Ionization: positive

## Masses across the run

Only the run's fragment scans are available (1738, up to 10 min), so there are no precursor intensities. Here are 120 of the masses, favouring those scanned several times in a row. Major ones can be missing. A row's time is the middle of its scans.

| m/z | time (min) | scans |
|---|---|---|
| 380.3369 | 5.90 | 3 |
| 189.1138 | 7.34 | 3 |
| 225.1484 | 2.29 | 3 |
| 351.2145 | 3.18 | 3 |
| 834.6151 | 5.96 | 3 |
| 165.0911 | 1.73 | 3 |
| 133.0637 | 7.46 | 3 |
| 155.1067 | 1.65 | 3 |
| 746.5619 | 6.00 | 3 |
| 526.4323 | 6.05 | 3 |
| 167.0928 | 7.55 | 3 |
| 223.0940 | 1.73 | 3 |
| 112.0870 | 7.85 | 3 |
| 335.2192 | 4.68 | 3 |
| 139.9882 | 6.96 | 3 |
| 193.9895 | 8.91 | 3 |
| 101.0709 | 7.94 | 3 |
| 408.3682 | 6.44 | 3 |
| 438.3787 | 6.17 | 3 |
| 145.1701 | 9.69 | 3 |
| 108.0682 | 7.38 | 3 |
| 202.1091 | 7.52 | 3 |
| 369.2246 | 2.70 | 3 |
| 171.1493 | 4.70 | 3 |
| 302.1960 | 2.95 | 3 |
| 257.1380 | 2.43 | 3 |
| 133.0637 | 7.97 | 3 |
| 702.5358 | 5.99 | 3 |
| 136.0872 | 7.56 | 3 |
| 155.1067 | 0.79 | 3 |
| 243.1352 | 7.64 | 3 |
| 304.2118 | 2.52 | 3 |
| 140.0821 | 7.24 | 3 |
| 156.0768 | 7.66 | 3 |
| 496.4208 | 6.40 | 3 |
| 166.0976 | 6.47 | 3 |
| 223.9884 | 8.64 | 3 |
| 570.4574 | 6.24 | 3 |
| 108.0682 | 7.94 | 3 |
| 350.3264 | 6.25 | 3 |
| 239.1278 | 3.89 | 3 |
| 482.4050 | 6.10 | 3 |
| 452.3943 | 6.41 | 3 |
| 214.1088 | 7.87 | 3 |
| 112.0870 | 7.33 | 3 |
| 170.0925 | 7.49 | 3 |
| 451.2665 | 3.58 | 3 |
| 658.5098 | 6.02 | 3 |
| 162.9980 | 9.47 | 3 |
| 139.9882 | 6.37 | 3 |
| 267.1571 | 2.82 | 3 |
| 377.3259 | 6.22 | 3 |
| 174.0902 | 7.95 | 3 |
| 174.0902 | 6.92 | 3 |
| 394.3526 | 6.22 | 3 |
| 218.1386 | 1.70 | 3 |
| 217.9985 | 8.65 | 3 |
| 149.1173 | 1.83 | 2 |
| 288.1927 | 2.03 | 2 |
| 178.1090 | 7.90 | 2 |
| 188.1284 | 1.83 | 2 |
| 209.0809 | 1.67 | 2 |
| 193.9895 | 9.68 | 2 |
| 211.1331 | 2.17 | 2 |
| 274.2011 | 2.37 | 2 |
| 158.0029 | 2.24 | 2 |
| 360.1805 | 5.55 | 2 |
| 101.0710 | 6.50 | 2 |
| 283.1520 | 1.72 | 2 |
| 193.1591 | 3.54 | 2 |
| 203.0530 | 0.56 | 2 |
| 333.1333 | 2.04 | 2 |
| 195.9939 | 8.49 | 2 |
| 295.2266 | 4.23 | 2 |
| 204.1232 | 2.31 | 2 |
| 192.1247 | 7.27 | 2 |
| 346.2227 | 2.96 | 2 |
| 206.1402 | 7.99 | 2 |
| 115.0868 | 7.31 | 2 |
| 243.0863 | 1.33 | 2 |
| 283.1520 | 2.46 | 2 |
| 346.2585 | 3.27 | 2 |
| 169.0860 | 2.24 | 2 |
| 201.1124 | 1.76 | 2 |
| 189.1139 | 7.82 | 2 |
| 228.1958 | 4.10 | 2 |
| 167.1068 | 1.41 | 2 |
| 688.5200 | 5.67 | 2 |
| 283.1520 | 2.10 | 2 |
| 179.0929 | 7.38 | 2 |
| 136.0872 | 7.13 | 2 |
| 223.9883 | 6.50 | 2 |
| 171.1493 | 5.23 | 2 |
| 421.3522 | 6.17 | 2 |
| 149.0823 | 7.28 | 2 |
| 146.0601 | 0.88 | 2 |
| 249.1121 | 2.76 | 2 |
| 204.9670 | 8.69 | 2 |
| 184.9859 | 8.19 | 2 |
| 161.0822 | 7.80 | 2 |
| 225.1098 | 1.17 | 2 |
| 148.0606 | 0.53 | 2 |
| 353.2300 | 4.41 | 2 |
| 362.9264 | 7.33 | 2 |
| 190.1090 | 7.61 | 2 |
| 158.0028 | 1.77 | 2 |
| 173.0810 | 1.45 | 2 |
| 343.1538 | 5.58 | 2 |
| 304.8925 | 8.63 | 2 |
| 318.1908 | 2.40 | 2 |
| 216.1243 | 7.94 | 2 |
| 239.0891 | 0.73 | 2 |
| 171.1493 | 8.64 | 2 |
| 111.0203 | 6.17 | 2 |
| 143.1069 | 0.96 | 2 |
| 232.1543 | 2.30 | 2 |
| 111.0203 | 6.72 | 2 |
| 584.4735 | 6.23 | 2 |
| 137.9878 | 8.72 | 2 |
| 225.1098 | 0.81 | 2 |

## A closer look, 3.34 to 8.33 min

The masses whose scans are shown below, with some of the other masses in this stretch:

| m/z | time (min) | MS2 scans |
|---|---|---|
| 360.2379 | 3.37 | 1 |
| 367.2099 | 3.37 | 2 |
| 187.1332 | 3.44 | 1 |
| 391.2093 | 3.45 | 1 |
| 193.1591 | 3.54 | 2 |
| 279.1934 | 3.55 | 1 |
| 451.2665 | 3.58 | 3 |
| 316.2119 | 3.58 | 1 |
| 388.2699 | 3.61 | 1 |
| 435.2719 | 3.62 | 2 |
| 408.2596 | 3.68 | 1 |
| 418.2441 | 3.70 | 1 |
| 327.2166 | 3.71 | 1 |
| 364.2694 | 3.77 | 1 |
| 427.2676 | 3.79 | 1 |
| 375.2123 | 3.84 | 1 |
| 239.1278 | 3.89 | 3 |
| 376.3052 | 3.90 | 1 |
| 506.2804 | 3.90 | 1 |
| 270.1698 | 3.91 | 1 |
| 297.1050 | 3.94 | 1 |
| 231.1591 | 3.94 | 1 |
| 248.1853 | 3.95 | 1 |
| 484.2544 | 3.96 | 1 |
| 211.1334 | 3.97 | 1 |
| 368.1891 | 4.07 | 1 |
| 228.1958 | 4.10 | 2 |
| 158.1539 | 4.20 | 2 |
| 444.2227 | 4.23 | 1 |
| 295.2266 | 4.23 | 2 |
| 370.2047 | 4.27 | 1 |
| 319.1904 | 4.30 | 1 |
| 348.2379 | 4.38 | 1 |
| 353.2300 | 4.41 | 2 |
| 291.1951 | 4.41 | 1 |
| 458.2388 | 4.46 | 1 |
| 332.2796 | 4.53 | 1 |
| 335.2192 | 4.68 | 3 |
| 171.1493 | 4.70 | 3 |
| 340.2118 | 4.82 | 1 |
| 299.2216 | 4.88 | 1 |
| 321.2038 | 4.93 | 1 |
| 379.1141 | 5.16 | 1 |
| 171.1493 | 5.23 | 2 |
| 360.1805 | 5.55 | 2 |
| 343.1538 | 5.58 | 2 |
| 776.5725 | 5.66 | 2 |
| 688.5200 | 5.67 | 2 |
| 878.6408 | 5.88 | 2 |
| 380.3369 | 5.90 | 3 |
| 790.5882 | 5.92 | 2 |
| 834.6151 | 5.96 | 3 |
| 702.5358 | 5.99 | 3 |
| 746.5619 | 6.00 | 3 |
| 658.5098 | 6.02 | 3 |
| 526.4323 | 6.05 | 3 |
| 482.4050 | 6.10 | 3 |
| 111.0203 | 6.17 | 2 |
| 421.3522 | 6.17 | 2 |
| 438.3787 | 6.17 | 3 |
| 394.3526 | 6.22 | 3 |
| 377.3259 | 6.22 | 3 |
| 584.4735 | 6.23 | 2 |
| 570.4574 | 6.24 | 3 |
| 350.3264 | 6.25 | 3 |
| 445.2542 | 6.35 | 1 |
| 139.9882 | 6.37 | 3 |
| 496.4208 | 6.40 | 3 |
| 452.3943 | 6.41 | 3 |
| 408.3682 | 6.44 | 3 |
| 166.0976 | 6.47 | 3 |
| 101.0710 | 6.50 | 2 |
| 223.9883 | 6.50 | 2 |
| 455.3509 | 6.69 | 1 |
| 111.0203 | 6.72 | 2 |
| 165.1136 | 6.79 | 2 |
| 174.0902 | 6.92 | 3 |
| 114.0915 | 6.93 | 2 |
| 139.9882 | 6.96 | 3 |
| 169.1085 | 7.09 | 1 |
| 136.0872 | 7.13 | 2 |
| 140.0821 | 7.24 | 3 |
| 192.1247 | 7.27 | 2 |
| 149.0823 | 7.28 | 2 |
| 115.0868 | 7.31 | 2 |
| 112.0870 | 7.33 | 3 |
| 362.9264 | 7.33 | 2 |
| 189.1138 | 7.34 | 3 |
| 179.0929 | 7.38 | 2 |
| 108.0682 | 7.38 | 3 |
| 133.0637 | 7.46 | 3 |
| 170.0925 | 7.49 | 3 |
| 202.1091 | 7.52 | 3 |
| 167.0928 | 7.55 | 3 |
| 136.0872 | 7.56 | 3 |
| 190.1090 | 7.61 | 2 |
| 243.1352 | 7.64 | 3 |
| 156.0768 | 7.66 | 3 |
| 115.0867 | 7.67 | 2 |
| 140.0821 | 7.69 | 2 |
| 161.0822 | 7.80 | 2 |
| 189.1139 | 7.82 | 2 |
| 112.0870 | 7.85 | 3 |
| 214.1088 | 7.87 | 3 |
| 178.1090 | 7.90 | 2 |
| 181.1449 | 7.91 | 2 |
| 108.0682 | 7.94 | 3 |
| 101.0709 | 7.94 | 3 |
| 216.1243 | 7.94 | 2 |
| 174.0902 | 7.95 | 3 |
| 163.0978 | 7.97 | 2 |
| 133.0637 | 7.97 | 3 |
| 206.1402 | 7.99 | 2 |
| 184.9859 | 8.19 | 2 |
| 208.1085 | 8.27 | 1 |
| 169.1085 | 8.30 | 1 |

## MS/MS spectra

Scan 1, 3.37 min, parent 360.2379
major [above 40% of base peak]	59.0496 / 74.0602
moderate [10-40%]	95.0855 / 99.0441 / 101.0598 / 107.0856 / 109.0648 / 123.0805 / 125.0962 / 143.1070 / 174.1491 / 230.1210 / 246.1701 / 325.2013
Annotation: The ion is C18H34NO6+. (p = 1.00).
Peaks: 59.0496: C3H7O+; 95.0855: C7H11+; 99.0441: C5H7O2+; 101.0598: C5H9O2+; 107.0856: C8H11+; 109.0648: C7H9O+; 123.0805: C8H11O+; 125.0962: C8H13O+; 143.1070: C8H15O2+; 174.1491: C9H20NO2+; 246.1701: C12H24NO4+; 325.2013: C18H29O5+ (H2O + NH3 lost)

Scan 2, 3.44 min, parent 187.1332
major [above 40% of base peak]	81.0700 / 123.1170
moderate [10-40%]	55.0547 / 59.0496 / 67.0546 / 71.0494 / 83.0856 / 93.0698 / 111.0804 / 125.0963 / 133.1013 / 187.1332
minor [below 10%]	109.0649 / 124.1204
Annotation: The ion is C10H19O3+. (p = 1.00).
Peaks: 55.0547: C4H7+; 59.0496: C3H7O+; 67.0546: C5H7+; 71.0494: C4H7O+; 81.0700: C6H9+; 83.0856: C6H11+; 93.0698: C7H9+; 109.0649: C7H9O+; 111.0804: C7H11O+ (C3H8O2 lost); 123.1170: C9H15+ (CH2O2 + H2O lost); 125.0963: C8H13O+ (C2H6O2 lost); 133.1013: C10H13+ (3 H2O lost); 187.1332: C10H19O3+ precursor

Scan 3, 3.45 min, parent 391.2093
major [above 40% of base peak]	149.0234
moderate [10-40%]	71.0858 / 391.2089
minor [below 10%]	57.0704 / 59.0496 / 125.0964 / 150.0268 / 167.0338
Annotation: Best ion formula, uncertain: C20H32NaO6+. (p = 0.67).
Peaks: 57.0704: C4H9+; 59.0496: C3H7O+; 71.0858: C5H11+; 125.0964: C8H13O+; 149.0234: C8H5O3+; 167.0338: C8H7O4+; 391.2089: C20H32NaO6+ precursor

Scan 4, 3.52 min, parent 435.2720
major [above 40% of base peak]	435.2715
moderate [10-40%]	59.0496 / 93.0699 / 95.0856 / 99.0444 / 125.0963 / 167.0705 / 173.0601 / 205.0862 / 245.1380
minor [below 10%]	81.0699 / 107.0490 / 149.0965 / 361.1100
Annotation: Low-mass fragments fit 167.0705 C9H11O3+, 149.0965 C10H13O+, 125.0963 C8H13O+, 107.0490 C7H7O+, 99.0444 C5H7O2+, 95.0856 C7H11+, 93.0699 C7H9+, 81.0699 C6H9+, 59.0496 C3H7O+. Tentative formulas, best first: C23H40NaO6+ 0.09.

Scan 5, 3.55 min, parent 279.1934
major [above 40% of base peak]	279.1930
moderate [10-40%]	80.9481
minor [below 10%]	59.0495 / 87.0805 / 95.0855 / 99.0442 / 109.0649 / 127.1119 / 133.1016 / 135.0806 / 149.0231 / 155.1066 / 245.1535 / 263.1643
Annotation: Low-mass fragments fit 155.1066 C9H15O2+, 127.1119 C8H15O+, 99.0442 C5H7O2+, 95.0855 C7H11+, 87.0805 C5H11O+, 59.0495 C3H7O+.

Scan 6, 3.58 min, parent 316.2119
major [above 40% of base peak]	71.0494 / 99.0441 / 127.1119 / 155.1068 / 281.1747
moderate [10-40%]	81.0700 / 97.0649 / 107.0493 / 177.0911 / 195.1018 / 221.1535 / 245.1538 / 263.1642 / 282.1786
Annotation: C16H30NO5+; most likely C16H26O5 as [M+NH4]+. No structure assigned. (p = 0.96).
Peaks: 71.0494: C4H7O+; 81.0700: C6H9+; 97.0649: C6H9O+; 99.0441: C5H7O2+; 107.0493: C7H7O+; 127.1119: C8H15O+; 155.1068: C9H15O2+; 221.1535: C14H21O2+; 245.1538: C16H21O2+; 263.1642: C16H23O3+ (2 H2O + NH3 lost); 281.1747: C16H25O4+ (H2O + NH3 lost)

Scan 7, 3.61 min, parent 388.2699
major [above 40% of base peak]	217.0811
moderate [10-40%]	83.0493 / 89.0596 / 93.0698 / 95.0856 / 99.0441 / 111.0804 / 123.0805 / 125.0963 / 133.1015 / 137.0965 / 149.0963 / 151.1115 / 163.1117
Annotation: Best ion formula, uncertain: C20H38NO6+. (p = 0.59).
Peaks: 83.0493: C5H7O+; 89.0596: C4H9O2+; 93.0698: C7H9+; 95.0856: C7H11+; 99.0441: C5H7O2+; 111.0804: C7H11O+; 123.0805: C8H11O+; 125.0963: C8H13O+; 133.1015: C10H13+; 137.0965: C9H13O+; 149.0963: C10H13O+; 151.1115: C10H15O+; 163.1117: C11H15O+

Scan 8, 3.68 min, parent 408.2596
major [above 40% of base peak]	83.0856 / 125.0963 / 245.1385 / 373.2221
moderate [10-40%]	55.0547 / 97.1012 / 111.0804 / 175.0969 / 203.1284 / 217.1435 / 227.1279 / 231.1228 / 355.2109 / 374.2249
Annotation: C19H38NO8+; most likely C19H34O8 as [M+NH4]+. No structure assigned. (p = 0.98).
Peaks: 55.0547: C4H7+; 83.0856: C6H11+; 97.1012: C7H13+; 111.0804: C7H11O+; 125.0963: C8H13O+; 175.0969: C8H15O4+; 203.1284: C10H19O4+; 217.1435: C11H21O4+; 231.1228: C11H19O5+; 245.1385: C12H21O5+; 355.2109: C19H31O6+ (2 H2O + NH3 lost); 373.2221: C19H33O7+ (H2O + NH3 lost)

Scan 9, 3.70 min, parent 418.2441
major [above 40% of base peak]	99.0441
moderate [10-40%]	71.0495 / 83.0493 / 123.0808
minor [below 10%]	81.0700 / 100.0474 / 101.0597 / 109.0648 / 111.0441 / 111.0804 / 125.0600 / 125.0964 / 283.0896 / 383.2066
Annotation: C20H36NO8+; most likely C20H32O8 as [M+NH4]+. No structure assigned. (p = 0.92).
Peaks: 71.0495: C4H7O+; 81.0700: C6H9+; 83.0493: C5H7O+; 99.0441: C5H7O2+; 101.0597: C5H9O2+; 109.0648: C7H9O+; 111.0441: C6H7O2+; 111.0804: C7H11O+; 123.0808: C8H11O+; 125.0600: C7H9O2+; 125.0964: C8H13O+; 383.2066: C20H31O7+ (H2O + NH3 lost)

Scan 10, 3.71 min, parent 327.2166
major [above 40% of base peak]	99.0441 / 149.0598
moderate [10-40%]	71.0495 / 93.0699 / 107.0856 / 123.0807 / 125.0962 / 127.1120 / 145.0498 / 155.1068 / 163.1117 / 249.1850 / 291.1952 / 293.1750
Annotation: The ion is C18H31O5+. (p = 0.93).
Peaks: 71.0495: C4H7O+; 93.0699: C7H9+; 99.0441: C5H7O2+; 107.0856: C8H11+; 123.0807: C8H11O+; 125.0962: C8H13O+; 127.1120: C8H15O+; 145.0498: C6H9O4+; 149.0598: C9H9O2+; 155.1068: C9H15O2+; 163.1117: C11H15O+; 249.1850: C16H25O2+ (C2H6O3 lost); 291.1952: C18H27O3+ (2 H2O lost); 293.1750: C17H25O4+

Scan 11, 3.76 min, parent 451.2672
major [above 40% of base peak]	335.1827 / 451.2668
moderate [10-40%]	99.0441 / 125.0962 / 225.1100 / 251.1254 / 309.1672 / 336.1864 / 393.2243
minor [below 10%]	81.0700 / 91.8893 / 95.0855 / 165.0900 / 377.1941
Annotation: C23H40NaO7+; most likely C23H40O7 as [M+Na]+. No structure assigned. Another ion of the same compound would help confirm this. (p = 0.72).
Peaks: 81.0700: C6H9+; 95.0855: C7H11+; 99.0441: C5H7O2+; 125.0962: C8H13O+; 225.1100: C10H18NaO4+; 251.1254: C12H20NaO4+; 309.1672: C15H26NaO5+; 335.1827: C17H28NaO5+; 377.1941: C19H30NaO6+ (C4H10O lost); 393.2243: C20H34NaO6+ (C3H6O lost); 451.2668: C23H40NaO7+ precursor

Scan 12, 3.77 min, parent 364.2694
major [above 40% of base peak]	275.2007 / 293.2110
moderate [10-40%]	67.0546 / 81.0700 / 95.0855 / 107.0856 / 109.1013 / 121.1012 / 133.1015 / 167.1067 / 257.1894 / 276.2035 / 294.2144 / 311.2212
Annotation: C18H38NO6+; most likely C18H34O6 as [M+NH4]+. No structure assigned. (p = 0.96). Likely class: Fatty Acyls.
Peaks: 67.0546: C5H7+; 81.0700: C6H9+; 95.0855: C7H11+; 107.0856: C8H11+; 109.1013: C8H13+; 121.1012: C9H13+; 133.1015: C10H13+; 167.1067: C10H15O2+; 275.2007: C18H27O2+; 293.2110: C18H29O3+; 311.2212: C18H31O4+ (2 H2O + NH3 lost)
Chance of each structure for C18H34O6 [M+NH4]+: 46% Phloionic acid, O=C(O)CCCCCCCC(O)C(O)CCCCCCCC(=O)O; 54% none of these

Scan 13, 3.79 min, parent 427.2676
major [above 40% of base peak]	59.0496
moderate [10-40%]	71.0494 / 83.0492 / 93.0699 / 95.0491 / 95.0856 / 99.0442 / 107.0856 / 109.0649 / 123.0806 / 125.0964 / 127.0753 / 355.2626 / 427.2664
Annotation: Tentatively the lipid MG 18:1;O3 (C21H40O7, [M+Na]+). Another ion of the same compound would help confirm this. (p = 0.65).
Peaks: 59.0496: C3H7O+; 71.0494: C4H7O+; 83.0492: C5H7O+; 93.0699: C7H9+; 95.0491: C6H7O+; 95.0856: C7H11+; 99.0442: C5H7O2+; 107.0856: C8H11+; 109.0649: C7H9O+; 123.0806: C8H11O+; 125.0964: C8H13O+; 127.0753: C7H11O2+; 427.2664: C21H40NaO7+ precursor

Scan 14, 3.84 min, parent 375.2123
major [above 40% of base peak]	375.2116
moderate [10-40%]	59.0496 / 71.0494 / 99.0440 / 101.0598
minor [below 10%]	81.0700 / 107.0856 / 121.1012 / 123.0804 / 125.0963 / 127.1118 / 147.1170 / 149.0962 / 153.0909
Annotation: Level 4: C17H31N2O7+.
Peaks: 59.0496: C3H7O+; 71.0494: C4H7O+; 81.0700: C6H9+; 99.0440: C5H7O2+; 101.0598: C5H9O2+; 107.0856: C8H11+; 121.1012: C9H13+; 123.0804: C8H11O+; 125.0963: C8H13O+; 127.1118: C8H15O+; 147.1170: C11H15+; 149.0962: C10H13O+; 153.0909: C9H13O2+; 375.2116: C17H31N2O7+ precursor

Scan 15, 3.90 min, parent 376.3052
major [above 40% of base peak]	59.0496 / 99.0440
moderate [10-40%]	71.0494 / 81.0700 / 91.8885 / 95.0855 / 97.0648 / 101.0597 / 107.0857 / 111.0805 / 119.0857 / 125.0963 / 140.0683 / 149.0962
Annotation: C20H42NO5+; most likely C20H38O5 as [M+NH4]+. No structure assigned. (p = 0.78).
Peaks: 59.0496: C3H7O+; 71.0494: C4H7O+; 81.0700: C6H9+; 95.0855: C7H11+; 97.0648: C6H9O+; 99.0440: C5H7O2+; 101.0597: C5H9O2+; 107.0857: C8H11+; 111.0805: C7H11O+; 119.0857: C9H11+; 125.0963: C8H13O+; 149.0962: C10H13O+

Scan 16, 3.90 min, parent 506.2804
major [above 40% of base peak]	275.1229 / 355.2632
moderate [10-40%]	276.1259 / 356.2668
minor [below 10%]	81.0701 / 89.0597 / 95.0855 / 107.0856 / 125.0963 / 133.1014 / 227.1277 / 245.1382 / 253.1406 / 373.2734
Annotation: Low-mass fragments fit 133.1014 C10H13+, 125.0963 C8H13O+, 107.0856 C8H11+, 95.0855 C7H11+, 89.0597 C4H9O2+, 81.0701 C6H9+.

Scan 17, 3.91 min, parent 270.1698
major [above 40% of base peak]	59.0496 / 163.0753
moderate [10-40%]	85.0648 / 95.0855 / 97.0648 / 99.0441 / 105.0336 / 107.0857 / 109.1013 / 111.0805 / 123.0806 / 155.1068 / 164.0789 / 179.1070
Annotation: Best ion formula, uncertain: C14H24NO4+. Another ion of the same compound would help confirm this. (p = 0.73).
Peaks: 59.0496: C3H7O+; 85.0648: C5H9O+; 95.0855: C7H11+; 97.0648: C6H9O+; 99.0441: C5H7O2+; 105.0336: C7H5O+; 107.0857: C8H11+; 109.1013: C8H13+; 111.0805: C7H11O+; 123.0806: C8H11O+; 155.1068: C9H15O2+; 179.1070: C11H15O2+ (C3H9NO2 lost)

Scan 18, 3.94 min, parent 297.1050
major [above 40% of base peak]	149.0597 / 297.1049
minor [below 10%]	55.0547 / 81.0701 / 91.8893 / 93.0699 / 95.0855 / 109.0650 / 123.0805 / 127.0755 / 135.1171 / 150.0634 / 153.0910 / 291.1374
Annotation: Low-mass fragments fit 127.0755 C7H11O2+, 109.0650 C7H9O+, 95.0855 C7H11+, 93.0699 C7H9+, 81.0701 C6H9+, 55.0547 C4H7+.

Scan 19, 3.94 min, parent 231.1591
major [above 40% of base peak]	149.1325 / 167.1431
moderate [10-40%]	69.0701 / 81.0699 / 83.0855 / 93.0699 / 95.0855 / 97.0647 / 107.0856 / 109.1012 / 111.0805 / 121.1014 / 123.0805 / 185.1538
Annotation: The ion is C12H23O4+. (p = 1.00). Likely class: Fatty Acyls.
Peaks: 69.0701: C5H9+; 81.0699: C6H9+; 83.0855: C6H11+; 93.0699: C7H9+; 95.0855: C7H11+; 97.0647: C6H9O+; 107.0856: C8H11+; 109.1012: C8H13+; 111.0805: C7H11O+; 121.1014: C9H13+; 123.0805: C8H11O+; 149.1325: C11H17+; 167.1431: C11H19O+ (CH2O2 + H2O lost); 185.1538: C11H21O2+ (CH2O2 lost)

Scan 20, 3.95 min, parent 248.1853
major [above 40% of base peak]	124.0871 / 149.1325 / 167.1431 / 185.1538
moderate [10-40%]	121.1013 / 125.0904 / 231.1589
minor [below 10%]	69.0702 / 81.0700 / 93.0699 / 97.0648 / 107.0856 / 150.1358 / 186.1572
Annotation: C12H26NO4+; most likely C12H22O4 as [M+NH4]+. No structure assigned. (p = 0.95).
Peaks: 69.0702: C5H9+; 81.0700: C6H9+; 93.0699: C7H9+; 97.0648: C6H9O+; 107.0856: C8H11+; 121.1013: C9H13+; 149.1325: C11H17+; 167.1431: C11H19O+; 185.1538: C11H21O2+ (CH5NO2 lost); 231.1589: C12H23O4+ (NH3 lost)

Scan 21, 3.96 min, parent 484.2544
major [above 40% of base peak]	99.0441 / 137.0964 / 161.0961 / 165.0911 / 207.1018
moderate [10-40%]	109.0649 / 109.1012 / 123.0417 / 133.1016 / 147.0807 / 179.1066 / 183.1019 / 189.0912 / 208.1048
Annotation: C24H38NO9+; most likely C24H34O9 as [M+NH4]+. No structure assigned. (p = 0.93).
Peaks: 99.0441: C5H7O2+; 109.0649: C7H9O+; 109.1012: C8H13+; 133.1016: C10H13+; 137.0964: C9H13O+; 147.0807: C10H11O+; 161.0961: C11H13O+; 165.0911: C10H13O2+; 179.1066: C11H15O2+; 183.1019: C10H15O3+; 189.0912: C12H13O2+; 207.1018: C12H15O3+

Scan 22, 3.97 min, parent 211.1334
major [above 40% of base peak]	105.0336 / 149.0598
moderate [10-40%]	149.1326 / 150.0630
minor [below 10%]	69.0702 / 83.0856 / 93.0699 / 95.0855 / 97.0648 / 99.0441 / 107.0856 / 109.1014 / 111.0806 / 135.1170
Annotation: C12H19O3+; most likely C12H18O3 as [M+H]+. No structure assigned. A better scan would help confirm this. (p = 0.81).
Peaks: 69.0702: C5H9+; 83.0856: C6H11+; 93.0699: C7H9+; 95.0855: C7H11+; 97.0648: C6H9O+; 99.0441: C5H7O2+; 105.0336: C7H5O+; 107.0856: C8H11+; 109.1014: C8H13+; 111.0806: C7H11O+; 135.1170: C10H15+ (C2H4O3 lost); 149.0598: C9H9O2+; 149.1326: C11H17+ (CH2O3 lost)
Chance of each structure for C12H18O3 [M+H]+: 12% Jasmonic acid, CCC=CCC1C(=O)CCC1CC(=O)O; 88% none of these

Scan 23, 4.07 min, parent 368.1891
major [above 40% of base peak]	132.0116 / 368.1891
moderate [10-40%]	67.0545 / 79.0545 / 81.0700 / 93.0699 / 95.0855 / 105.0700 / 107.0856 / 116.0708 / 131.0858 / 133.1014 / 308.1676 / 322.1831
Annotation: C19H30NO4S+; most likely C19H29NO4S as [M+H]+. No structure assigned. (p = 0.88).
Peaks: 67.0545: C5H7+; 79.0545: C6H7+; 81.0700: C6H9+; 93.0699: C7H9+; 95.0855: C7H11+; 105.0700: C8H9+; 107.0856: C8H11+; 116.0708: C5H10NO2+; 131.0858: C10H11+; 132.0116: C4H6NO2S+; 133.1014: C10H13+; 308.1676: C17H26NO2S+ (C2H4O2 lost); 322.1831: C18H28NO2S+ (CH2O2 lost); 368.1891: C19H30NO4S+ precursor

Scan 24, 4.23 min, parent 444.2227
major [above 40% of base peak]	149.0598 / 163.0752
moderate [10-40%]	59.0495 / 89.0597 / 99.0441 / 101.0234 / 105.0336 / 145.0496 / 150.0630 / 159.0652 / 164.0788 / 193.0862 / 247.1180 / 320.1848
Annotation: C21H34NO9+; most likely C21H30O9 as [M+NH4]+. No structure assigned. (p = 0.94). Likely class: Benzene and substituted derivatives.
Peaks: 59.0495: C3H7O+; 89.0597: C4H9O2+; 99.0441: C5H7O2+; 101.0234: C4H5O3+; 105.0336: C7H5O+; 145.0496: C6H9O4+; 149.0598: C9H9O2+; 159.0652: C7H11O4+; 163.0752: C10H11O2+; 193.0862: C11H13O3+; 247.1180: C11H19O6+

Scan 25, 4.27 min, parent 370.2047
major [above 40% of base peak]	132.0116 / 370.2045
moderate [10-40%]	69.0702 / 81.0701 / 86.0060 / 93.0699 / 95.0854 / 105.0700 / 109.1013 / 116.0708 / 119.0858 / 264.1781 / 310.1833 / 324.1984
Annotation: C19H32NO4S+; most likely C19H31NO4S as [M+H]+. No structure assigned. (p = 0.86). Likely class: Carboxylic acids and derivatives.
Peaks: 69.0702: C5H9+; 81.0701: C6H9+; 86.0060: C3H4NS+; 93.0699: C7H9+; 95.0854: C7H11+; 105.0700: C8H9+; 109.1013: C8H13+; 116.0708: C5H10NO2+; 119.0858: C9H11+; 132.0116: C4H6NO2S+; 264.1781: C16H26NS+; 310.1833: C17H28NO2S+ (C2H4O2 lost); 370.2045: C19H32NO4S+ precursor

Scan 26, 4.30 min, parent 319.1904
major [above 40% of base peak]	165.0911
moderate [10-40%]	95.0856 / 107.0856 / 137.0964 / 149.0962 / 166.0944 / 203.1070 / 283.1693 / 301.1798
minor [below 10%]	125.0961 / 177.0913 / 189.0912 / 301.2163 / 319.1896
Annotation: The ion is C19H27O4+. (p = 1.00).
Peaks: 95.0856: C7H11+; 107.0856: C8H11+; 125.0961: C8H13O+; 137.0964: C9H13O+; 149.0962: C10H13O+; 165.0911: C10H13O2+; 177.0913: C11H13O2+; 189.0912: C12H13O2+; 203.1070: C13H15O2+; 283.1693: C19H23O2+ (2 H2O lost); 301.1798: C19H25O3+ (H2O lost); 319.1896: C19H27O4+ precursor

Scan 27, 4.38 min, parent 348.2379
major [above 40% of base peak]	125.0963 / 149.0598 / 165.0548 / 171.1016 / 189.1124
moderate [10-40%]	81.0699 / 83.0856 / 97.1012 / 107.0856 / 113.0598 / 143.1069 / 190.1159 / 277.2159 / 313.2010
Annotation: C17H34NO6+; most likely C17H30O6 as [M+NH4]+. No structure assigned. (p = 0.85).
Peaks: 81.0699: C6H9+; 83.0856: C6H11+; 97.1012: C7H13+; 107.0856: C8H11+; 113.0598: C6H9O2+; 125.0963: C8H13O+; 143.1069: C8H15O2+; 149.0598: C9H9O2+; 165.0548: C9H9O3+; 171.1016: C9H15O3+; 189.1124: C9H17O4+; 313.2010: C17H29O5+ (H2O + NH3 lost)

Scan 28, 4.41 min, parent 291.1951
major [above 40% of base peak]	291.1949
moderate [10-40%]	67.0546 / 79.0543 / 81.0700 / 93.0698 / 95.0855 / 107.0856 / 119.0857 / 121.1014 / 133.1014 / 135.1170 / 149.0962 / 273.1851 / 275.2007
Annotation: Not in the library, but it fragments like FA 18:4 offset by +13.9793 = +O -H2. 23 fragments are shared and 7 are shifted. Ion C18H27O3+, neutral C18H26O3. The scaffold is a hypothesis.
Peaks: 67.0546: C5H7+; 79.0543: C6H7+; 81.0700: C6H9+; 93.0698: C7H9+; 95.0855: C7H11+; 107.0856: C8H11+; 119.0857: C9H11+; 121.1014: C9H13+; 133.1014: C10H13+; 135.1170: C10H15+; 149.0962: C10H13O+; 273.1851: C18H25O2+ (H2O lost); 291.1949: C18H27O3+ precursor

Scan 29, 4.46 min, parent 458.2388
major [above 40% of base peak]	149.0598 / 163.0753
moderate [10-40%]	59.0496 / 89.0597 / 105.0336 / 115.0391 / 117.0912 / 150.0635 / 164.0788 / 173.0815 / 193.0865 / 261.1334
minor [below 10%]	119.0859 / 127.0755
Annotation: C22H36NO9+; most likely C22H32O9 as [M+NH4]+. No structure assigned. (p = 0.92). Likely class: Benzene and substituted derivatives.
Peaks: 59.0496: C3H7O+; 89.0597: C4H9O2+; 105.0336: C7H5O+; 115.0391: C5H7O3+; 117.0912: C6H13O2+; 119.0859: C9H11+; 127.0755: C7H11O2+; 149.0598: C9H9O2+; 163.0753: C10H11O2+; 173.0815: C8H13O4+; 193.0865: C11H13O3+; 261.1334: C12H21O6+

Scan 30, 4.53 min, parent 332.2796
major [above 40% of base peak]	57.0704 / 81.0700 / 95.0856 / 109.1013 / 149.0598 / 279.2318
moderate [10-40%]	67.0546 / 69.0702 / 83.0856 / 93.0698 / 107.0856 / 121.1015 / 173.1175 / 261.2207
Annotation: C18H38NO4+; most likely C18H34O4 as [M+NH4]+. No structure assigned. (p = 0.95).
Peaks: 57.0704: C4H9+; 67.0546: C5H7+; 69.0702: C5H9+; 81.0700: C6H9+; 83.0856: C6H11+; 93.0698: C7H9+; 95.0856: C7H11+; 107.0856: C8H11+; 109.1013: C8H13+; 121.1015: C9H13+; 173.1175: C9H17O3+; 261.2207: C18H29O+; 279.2318: C18H31O2+ (2 H2O + NH3 lost)

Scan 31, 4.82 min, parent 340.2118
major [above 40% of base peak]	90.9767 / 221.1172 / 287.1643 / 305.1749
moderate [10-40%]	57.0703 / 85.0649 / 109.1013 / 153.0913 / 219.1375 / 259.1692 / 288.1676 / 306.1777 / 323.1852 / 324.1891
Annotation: C18H30NO5+; most likely C18H26O5 as [M+NH4]+. No structure assigned. (p = 0.93).
Peaks: 57.0703: C4H9+; 85.0649: C5H9O+; 109.1013: C8H13+; 153.0913: C9H13O2+; 219.1375: C14H19O2+; 221.1172: C13H17O3+; 259.1692: C17H23O2+; 287.1643: C18H23O3+ (2 H2O + NH3 lost); 305.1749: C18H25O4+ (H2O + NH3 lost); 323.1852: C18H27O5+ (NH3 lost)

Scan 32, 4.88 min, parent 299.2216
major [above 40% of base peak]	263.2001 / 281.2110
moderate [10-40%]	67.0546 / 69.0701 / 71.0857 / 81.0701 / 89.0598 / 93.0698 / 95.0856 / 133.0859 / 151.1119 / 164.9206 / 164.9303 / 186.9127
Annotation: C17H31O4+; most likely C17H30O4 as [M+H]+. No structure assigned. (p = 0.93).
Peaks: 67.0546: C5H7+; 69.0701: C5H9+; 71.0857: C5H11+; 81.0701: C6H9+; 93.0698: C7H9+; 95.0856: C7H11+; 151.1119: C10H15O+; 263.2001: C17H27O2+ (2 H2O lost); 281.2110: C17H29O3+ (H2O lost)

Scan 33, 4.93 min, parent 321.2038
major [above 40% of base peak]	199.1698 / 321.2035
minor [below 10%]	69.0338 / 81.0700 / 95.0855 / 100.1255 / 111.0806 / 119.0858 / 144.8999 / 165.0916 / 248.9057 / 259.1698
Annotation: Appears at about the same time as scan 32, and the two masses fit one molecule, C17H30O4, as [M+H]+ there and [M+Na]+ here. The ion is then C17H30NaO4+.
Peaks: 69.0338: C4H5O+; 81.0700: C6H9+; 95.0855: C7H11+; 111.0806: C7H11O+; 119.0858: C9H11+; 165.0916: C10H13O2+; 199.1698: C12H23O2+; 321.2035: C17H30NaO4+ precursor

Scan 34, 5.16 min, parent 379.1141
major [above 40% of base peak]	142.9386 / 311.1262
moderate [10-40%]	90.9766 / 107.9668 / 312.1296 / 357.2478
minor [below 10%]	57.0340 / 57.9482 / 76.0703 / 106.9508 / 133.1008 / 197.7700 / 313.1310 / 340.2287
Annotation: Low-mass fragments fit 57.0340 C3H5O+.

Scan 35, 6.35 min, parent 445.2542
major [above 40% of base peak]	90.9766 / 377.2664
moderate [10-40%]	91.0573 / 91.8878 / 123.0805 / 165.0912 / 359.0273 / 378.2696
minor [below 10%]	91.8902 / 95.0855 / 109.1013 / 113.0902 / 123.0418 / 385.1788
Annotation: Low-mass fragments fit 165.0912 C10H13O2+, 123.0805 C8H11O+, 109.1013 C8H13+, 95.0855 C7H11+.

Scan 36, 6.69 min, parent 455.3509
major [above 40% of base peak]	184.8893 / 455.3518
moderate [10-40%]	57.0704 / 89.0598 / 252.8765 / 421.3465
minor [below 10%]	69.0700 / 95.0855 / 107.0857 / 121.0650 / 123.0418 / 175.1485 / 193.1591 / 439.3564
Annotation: Best ion formula, uncertain: C30H47O3+. A better scan would help confirm this.

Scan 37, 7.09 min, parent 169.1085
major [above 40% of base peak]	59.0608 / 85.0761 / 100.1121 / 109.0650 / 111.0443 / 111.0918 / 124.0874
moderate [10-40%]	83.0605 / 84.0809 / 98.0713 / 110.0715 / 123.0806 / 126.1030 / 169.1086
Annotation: Best ion formula, uncertain: C7H13N4O+. (p = 0.80).
Peaks: 59.0608: C2H7N2+; 83.0605: C4H7N2+ (C3H6N2O lost); 84.0809: C5H10N+ (C2H3N3O lost); 85.0761: C4H9N2+ (C3H4N2O lost); 98.0713: C4H8N3+ (C3H5NO lost); 110.0715: C5H8N3+ (C2H5NO lost); 111.0918: C6H11N2+ (CH2N2O lost); 124.0874: C6H10N3+ (CH3NO lost); 126.1030: C6H12N3+ (HNCO lost); 169.1086: C7H13N4O+ precursor

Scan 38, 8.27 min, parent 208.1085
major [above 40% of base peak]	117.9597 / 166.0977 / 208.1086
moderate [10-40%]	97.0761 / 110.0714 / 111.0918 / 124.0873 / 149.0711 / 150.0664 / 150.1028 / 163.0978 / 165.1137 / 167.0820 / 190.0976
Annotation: Best ion formula, uncertain: C10H14N3O2+. (p = 0.81).
Peaks: 97.0761: C5H9N2+; 110.0714: C5H8N3+ (C5H6O2 lost); 111.0918: C6H11N2+ (C4H3NO2 lost); 124.0873: C6H10N3+ (C4H4O2 lost); 149.0711: C8H9N2O+ (C2H5NO lost); 150.0664: C7H8N3O+ (C3H6O lost); 150.1028: C8H12N3+ (C2H2O2 lost); 166.0977: C8H12N3O+ (C2H2O lost); 167.0820: C8H11N2O2+ (C2H3N lost); 190.0976: C10H12N3O+ (H2O lost); 208.1086: C10H14N3O2+ precursor

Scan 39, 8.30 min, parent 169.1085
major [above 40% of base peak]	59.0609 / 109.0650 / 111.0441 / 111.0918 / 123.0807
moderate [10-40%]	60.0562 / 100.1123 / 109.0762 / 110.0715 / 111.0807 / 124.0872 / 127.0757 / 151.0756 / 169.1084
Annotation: Best ion formula, uncertain: C7H13N4O+. (p = 0.80).
Peaks: 59.0609: C2H7N2+; 109.0762: C6H9N2+ (CH4N2O lost); 110.0715: C5H8N3+ (C2H5NO lost); 111.0918: C6H11N2+ (CH2N2O lost); 124.0872: C6H10N3+ (CH3NO lost); 169.1084: C7H13N4O+ precursor

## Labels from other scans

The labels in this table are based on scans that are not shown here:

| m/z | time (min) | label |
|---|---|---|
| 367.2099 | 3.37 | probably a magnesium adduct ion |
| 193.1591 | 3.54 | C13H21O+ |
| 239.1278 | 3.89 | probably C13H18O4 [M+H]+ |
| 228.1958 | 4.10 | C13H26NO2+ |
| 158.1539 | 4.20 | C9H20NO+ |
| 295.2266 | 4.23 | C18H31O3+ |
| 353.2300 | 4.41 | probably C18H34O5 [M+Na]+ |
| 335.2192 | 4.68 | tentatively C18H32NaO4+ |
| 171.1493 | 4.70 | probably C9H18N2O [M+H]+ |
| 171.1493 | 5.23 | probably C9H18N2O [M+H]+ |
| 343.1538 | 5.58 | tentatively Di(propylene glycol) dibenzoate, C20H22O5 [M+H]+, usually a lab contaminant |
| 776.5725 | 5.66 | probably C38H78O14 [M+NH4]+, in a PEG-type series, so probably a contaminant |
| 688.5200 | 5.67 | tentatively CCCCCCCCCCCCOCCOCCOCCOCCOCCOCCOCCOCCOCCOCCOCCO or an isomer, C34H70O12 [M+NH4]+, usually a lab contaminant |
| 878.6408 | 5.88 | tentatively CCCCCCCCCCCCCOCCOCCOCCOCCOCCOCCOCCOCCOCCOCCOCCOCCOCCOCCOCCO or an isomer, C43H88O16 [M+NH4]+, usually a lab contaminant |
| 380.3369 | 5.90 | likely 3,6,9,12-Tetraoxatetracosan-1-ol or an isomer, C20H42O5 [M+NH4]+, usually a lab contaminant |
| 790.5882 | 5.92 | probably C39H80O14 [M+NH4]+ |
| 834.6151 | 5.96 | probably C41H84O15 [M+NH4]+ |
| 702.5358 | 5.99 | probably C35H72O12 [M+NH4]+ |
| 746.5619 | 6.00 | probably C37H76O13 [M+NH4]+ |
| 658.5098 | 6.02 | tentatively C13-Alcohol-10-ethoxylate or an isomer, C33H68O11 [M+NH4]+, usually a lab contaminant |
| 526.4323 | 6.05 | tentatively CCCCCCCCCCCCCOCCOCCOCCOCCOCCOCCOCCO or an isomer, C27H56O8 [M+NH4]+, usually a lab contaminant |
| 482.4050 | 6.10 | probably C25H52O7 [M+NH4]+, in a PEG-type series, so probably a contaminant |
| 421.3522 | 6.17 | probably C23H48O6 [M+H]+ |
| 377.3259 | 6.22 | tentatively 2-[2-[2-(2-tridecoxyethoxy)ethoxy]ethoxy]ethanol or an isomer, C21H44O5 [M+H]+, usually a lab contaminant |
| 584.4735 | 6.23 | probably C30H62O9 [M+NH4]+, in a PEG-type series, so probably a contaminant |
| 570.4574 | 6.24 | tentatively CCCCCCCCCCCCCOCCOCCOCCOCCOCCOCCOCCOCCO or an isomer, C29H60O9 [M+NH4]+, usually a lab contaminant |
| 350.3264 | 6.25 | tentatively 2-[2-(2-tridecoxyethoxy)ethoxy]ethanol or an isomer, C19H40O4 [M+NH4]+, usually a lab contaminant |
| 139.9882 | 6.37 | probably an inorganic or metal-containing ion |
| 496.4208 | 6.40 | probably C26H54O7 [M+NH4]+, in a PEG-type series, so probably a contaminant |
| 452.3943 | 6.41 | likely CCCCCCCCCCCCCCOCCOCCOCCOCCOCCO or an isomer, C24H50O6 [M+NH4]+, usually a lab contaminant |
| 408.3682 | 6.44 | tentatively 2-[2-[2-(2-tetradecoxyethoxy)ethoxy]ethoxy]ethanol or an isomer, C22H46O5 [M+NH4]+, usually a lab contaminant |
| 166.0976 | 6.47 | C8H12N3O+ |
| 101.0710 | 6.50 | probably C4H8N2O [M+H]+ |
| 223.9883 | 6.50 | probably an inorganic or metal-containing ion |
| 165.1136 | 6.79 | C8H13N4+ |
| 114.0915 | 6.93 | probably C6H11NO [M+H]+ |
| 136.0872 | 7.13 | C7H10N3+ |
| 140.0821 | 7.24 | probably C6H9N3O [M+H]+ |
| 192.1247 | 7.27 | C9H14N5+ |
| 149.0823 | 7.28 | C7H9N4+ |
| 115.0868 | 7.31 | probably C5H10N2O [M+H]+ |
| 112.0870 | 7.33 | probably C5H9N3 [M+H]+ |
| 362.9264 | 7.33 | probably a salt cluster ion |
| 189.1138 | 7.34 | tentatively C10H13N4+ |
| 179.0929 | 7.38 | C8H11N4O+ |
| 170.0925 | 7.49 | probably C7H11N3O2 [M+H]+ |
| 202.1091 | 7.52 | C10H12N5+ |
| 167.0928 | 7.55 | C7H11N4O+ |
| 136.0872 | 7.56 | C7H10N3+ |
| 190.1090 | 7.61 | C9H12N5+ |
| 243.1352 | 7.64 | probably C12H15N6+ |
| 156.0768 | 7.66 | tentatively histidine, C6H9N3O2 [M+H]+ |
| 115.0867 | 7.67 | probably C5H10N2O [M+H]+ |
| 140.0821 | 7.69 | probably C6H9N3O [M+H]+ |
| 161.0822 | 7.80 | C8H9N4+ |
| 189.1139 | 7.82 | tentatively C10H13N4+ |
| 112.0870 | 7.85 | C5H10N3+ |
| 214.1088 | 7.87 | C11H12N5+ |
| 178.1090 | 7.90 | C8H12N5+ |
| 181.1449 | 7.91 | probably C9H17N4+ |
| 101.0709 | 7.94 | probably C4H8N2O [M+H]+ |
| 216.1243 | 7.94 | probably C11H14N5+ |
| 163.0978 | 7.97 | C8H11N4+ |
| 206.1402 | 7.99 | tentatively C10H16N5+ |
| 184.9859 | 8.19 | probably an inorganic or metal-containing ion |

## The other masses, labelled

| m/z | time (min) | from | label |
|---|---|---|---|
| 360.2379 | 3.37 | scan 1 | C18H34NO6+ |
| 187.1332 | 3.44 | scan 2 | C10H19O3+ |
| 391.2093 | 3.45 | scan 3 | tentatively C20H32NaO6+ |
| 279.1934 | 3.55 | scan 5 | unassigned |
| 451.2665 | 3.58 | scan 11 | probably C23H40O7 [M+Na]+ |
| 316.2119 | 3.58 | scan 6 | probably C16H26O5 [M+NH4]+ |
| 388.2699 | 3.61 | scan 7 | tentatively C20H38NO6+ |
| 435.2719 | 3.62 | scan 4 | unassigned |
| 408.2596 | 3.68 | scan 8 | probably C19H34O8 [M+NH4]+ |
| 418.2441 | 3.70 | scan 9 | probably C20H32O8 [M+NH4]+ |
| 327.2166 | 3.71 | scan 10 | C18H31O5+ |
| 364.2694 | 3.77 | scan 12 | probably C18H34O6 [M+NH4]+ |
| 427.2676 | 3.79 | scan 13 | tentatively MG 18:1;O3, C21H40O7 [M+Na]+ |
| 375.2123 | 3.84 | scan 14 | C17H31N2O7+ |
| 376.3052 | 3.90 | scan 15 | probably C20H38O5 [M+NH4]+ |
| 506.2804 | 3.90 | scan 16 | unassigned |
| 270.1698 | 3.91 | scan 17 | tentatively C14H24NO4+ |
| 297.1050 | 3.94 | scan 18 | unassigned |
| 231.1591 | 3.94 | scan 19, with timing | probably [M+H]+ of the molecule that gives 248.1853 (C12H22O4) |
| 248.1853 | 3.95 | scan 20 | probably C12H22O4 [M+NH4]+ |
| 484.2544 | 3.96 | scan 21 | probably C24H34O9 [M+NH4]+ |
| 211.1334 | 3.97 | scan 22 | probably C12H18O3 [M+H]+ |
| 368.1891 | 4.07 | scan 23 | probably C19H29NO4S [M+H]+ |
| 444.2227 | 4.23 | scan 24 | probably C21H30O9 [M+NH4]+ |
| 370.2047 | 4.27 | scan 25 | probably C19H31NO4S [M+H]+ |
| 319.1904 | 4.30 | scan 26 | C19H27O4+ |
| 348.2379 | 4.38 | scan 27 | probably C17H30O6 [M+NH4]+ |
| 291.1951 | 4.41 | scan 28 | C18H27O3+ |
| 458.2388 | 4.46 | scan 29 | probably C22H32O9 [M+NH4]+ |
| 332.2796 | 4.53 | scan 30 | probably C18H34O4 [M+NH4]+ |
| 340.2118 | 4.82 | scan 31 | probably C18H26O5 [M+NH4]+ |
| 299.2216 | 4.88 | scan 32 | probably C17H30O4 [M+H]+ |
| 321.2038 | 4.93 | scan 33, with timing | probably [M+Na]+ of the molecule that gives 299.2216 (C17H30O4) |
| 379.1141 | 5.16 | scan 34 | unassigned |
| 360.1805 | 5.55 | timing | probably [M+NH4]+ of the molecule that gives 343.1538 (tentatively Di(propylene glycol) dibenzoate), usually a lab contaminant |
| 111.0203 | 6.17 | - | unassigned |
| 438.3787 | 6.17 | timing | probably [M+NH4]+ of the molecule that gives 421.3522 (C23H48O6) |
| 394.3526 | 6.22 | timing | probably [M+NH4]+ of the molecule that gives 377.3259 (C21H44O5), usually a lab contaminant |
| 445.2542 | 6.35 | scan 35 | unassigned |
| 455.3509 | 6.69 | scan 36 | tentatively C30H47O3+ |
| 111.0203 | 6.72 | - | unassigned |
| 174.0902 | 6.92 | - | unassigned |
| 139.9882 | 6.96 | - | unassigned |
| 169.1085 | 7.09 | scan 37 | tentatively C7H13N4O+ |
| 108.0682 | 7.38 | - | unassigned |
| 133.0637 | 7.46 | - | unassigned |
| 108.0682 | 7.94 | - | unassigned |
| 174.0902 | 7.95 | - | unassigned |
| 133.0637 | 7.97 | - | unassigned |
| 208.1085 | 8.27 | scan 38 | tentatively C10H14N3O2+ |
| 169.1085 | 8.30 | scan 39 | tentatively C7H13N4O+ |

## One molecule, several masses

- At 3.95 min, 2 masses probably come from one molecule, C12H22O4: 248.1853 [M+NH4]+ and 231.1591 [M+H]+.
- At 4.88 min, 2 masses probably come from one molecule, C17H30O4: 299.2216 [M+H]+ and 321.2038 [M+Na]+.
- At 5.58 min, 2 masses probably come from one molecule, tentatively Di(propylene glycol) dibenzoate (C20H22O5), usually a lab contaminant: 343.1538 [M+H]+ and 360.1805 [M+NH4]+.
- At 6.17 min, 2 masses probably come from one molecule, C23H48O6: 421.3522 [M+H]+ and 438.3787 [M+NH4]+.
- At 6.22 min, 2 masses probably come from one molecule, tentatively 2-[2-[2-(2-tridecoxyethoxy)ethoxy]ethoxy]ethanol or an isomer (C21H44O5), usually a lab contaminant: 377.3259 [M+H]+ and 394.3526 [M+NH4]+.